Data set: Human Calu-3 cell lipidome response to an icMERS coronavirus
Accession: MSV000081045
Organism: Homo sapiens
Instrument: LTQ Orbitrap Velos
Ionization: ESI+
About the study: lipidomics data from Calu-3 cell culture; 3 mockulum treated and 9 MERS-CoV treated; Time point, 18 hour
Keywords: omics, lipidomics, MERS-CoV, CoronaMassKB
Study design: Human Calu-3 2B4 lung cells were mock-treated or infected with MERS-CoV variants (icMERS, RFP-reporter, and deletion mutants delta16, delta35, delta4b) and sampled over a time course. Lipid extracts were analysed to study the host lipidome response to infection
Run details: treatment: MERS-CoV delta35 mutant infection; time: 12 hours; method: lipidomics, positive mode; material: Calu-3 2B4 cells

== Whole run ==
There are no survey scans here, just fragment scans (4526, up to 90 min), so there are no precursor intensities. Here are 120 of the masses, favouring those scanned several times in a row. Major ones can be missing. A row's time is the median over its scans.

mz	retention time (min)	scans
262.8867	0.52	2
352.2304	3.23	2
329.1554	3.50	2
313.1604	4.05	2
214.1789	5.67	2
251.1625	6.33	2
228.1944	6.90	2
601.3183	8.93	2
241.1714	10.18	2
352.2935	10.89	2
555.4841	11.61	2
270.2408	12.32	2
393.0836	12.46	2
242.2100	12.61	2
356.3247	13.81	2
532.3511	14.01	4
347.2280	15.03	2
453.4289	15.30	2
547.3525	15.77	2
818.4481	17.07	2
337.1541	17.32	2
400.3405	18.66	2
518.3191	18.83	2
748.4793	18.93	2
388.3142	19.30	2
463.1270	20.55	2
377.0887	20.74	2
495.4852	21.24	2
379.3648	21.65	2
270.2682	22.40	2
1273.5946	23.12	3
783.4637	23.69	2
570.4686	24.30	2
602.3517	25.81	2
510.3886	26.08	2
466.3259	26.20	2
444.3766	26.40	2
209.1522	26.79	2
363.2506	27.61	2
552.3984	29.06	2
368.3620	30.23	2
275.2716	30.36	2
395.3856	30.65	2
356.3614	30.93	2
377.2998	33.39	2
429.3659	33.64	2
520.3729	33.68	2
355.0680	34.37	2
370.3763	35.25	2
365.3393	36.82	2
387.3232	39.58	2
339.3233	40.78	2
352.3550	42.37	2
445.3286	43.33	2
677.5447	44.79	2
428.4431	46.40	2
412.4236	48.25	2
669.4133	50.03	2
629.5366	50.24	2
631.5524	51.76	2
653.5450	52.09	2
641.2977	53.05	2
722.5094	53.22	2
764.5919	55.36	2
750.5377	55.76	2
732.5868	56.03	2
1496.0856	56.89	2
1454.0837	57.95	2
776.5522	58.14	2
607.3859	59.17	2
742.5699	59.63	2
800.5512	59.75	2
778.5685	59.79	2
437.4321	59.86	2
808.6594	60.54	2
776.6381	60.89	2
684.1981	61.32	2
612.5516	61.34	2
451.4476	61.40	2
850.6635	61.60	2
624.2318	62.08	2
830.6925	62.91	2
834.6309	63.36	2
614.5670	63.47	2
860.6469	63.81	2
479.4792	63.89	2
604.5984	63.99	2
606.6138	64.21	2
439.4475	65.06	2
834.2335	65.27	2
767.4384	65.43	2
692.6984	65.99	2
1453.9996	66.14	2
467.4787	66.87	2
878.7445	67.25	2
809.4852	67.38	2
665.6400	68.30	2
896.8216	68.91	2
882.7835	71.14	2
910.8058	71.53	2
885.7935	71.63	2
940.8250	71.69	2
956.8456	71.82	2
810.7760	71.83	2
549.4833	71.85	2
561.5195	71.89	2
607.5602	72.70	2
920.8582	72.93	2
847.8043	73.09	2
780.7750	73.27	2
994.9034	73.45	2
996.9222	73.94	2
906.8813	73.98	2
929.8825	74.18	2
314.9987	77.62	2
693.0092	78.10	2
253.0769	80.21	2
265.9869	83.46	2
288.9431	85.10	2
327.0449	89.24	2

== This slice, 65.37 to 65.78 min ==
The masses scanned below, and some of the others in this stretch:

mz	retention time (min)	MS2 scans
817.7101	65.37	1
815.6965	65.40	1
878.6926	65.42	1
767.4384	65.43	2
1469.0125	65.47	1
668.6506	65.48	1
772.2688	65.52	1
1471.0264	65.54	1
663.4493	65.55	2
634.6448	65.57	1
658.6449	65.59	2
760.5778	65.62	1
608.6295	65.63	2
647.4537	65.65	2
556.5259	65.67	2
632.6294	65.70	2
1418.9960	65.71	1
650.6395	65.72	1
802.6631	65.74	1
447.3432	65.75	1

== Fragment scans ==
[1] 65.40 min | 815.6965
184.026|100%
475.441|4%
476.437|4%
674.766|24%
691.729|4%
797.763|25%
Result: Tentative composition C47H96N2O6P+. A better scan would help confirm this.

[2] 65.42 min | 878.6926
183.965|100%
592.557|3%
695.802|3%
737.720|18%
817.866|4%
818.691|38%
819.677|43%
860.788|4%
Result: Tentative composition C52H97NO7P+. A better scan would help confirm this.

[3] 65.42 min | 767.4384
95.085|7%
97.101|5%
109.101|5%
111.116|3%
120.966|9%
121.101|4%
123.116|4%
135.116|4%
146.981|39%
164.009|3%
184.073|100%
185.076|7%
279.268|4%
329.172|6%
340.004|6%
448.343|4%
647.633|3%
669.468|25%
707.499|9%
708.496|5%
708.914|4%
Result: Low-mass fragments fit 109.101 C8H13+, 97.101 C7H13+, 95.085 C7H11+. No confident formula. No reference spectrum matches.

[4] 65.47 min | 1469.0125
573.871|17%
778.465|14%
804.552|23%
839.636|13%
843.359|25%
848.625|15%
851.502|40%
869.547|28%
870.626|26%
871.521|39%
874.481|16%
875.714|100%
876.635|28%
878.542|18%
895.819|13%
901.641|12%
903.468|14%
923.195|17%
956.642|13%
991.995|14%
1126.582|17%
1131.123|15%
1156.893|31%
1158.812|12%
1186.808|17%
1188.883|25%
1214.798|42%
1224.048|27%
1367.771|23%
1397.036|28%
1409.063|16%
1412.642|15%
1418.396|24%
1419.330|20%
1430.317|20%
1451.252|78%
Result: Tentative composition C81H148NO17P2+.

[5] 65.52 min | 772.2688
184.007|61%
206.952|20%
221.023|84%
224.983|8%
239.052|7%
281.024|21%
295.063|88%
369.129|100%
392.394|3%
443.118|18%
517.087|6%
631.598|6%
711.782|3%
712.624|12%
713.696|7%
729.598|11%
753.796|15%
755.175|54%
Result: Likely siloxane background ion. A better scan would help confirm this. (p = 0.93)

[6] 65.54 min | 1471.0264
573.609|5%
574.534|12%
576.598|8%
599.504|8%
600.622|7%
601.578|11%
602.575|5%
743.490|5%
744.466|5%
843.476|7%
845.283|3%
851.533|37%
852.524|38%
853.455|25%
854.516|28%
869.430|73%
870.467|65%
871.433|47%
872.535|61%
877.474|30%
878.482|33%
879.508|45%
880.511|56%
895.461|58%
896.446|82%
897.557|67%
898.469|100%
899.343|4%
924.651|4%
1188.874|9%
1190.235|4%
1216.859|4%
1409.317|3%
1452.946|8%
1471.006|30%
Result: Tentative composition C81H150NO17P2+. Much of the strong signal is not assigned to this ion.

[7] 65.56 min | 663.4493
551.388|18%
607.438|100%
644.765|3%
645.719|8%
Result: Ion formula C42H64O4P+; adduct and structure open. A better scan would help confirm this. Much of the strong signal is not assigned to this ion.

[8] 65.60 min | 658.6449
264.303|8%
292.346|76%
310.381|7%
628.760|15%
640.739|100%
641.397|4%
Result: Ion formula C44H84NO2+; adduct and structure open. A better scan would help confirm this. Much of the strong signal is not assigned to this ion.

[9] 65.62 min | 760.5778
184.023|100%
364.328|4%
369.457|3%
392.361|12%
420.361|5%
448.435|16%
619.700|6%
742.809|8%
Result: C42H83NO8P+; most likely C42H82NO8P as [M+H]+. No structure assigned. (p = 0.80). Class: Glycerophospholipids. A better scan would help confirm this.
Annotated peaks: 184.023 C7H6NO5+

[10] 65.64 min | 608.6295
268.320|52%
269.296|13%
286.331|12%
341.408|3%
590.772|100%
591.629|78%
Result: Likely inorganic or metal-containing ion. A better scan would help confirm this. (p = 0.78)

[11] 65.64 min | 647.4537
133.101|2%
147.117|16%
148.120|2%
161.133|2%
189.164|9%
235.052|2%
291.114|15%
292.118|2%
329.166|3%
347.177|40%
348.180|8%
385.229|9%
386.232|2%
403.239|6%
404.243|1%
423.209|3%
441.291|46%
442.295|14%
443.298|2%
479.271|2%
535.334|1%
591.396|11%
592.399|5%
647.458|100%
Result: Low-mass fragments fit 147.117 C11H15+. No confident formula. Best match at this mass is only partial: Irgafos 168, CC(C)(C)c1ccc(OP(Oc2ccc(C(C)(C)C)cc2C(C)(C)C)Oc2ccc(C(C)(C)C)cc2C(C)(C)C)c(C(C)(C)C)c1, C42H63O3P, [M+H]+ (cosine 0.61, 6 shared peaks).

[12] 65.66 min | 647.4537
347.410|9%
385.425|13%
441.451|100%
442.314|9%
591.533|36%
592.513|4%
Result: Ion formula C42H64O3P+; adduct and structure open. A better scan would help confirm this. Much of the strong signal is not assigned to this ion.

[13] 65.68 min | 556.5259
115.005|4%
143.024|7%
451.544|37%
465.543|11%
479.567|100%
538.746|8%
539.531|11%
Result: Tentative composition C34H70NO4+. A better scan would help confirm this. Much of the strong signal is not assigned to this ion.

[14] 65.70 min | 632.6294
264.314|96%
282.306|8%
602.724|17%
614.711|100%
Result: Ion formula C42H82NO2+; adduct and structure open. A better scan would help confirm this. Much of the strong signal is not assigned to this ion.

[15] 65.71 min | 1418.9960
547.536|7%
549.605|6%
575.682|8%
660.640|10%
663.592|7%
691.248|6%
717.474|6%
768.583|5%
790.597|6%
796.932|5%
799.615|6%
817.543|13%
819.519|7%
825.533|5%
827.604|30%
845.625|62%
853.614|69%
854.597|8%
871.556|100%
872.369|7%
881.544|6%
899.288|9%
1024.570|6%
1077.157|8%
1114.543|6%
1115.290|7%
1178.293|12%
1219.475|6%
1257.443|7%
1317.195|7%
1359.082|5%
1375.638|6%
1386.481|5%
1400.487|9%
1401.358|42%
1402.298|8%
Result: Tentative composition C77H146NO17P2+. A better scan would help confirm this. Much of the strong signal is not assigned to this ion.

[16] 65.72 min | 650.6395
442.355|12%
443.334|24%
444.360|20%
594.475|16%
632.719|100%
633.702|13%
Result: Ion formula C42H84NO3+; adduct and structure open. A better scan would help confirm this.

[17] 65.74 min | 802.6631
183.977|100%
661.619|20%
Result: Tentative composition C46H93NO7P+. (p = 0.81) Class: Glycerophospholipids. A better scan would help confirm this.

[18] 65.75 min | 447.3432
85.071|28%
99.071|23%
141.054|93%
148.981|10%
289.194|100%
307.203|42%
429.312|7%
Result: Tentative composition C28H47O4+. A better scan would help confirm this. Much of the strong signal is not assigned to this ion.

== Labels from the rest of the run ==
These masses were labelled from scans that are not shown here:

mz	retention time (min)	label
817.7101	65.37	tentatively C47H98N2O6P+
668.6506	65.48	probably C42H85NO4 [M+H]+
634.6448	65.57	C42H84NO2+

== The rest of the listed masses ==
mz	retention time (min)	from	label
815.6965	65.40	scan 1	tentatively C47H96N2O6P+
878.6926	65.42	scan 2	tentatively C52H97NO7P+
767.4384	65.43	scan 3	unknown
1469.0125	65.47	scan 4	tentatively C81H148NO17P2+
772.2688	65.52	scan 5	probably a siloxane background ion
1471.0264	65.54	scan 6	tentatively C81H150NO17P2+ (the spectrum may be mixed)
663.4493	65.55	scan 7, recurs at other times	probably C42H64O4P+ (the spectrum may be mixed) (perhaps background, or a peak's tail)
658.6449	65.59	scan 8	probably C44H84NO2+ (the spectrum may be mixed)
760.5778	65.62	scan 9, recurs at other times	probably C42H82NO8P [M+H]+ (perhaps background, or a peak's tail)
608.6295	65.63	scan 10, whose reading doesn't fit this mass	unknown
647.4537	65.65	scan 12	probably C42H64O3P+ (the spectrum may be mixed)
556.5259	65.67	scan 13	tentatively C34H70NO4+ (the spectrum may be mixed)
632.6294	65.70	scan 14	probably C42H82NO2+ (the spectrum may be mixed)
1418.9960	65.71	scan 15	tentatively C77H146NO17P2+ (the spectrum may be mixed)
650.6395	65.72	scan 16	probably C42H84NO3+
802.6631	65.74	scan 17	tentatively C46H93NO7P+
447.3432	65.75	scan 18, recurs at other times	tentatively C28H47O4+ (the spectrum may be mixed) (perhaps background, or a peak's tail)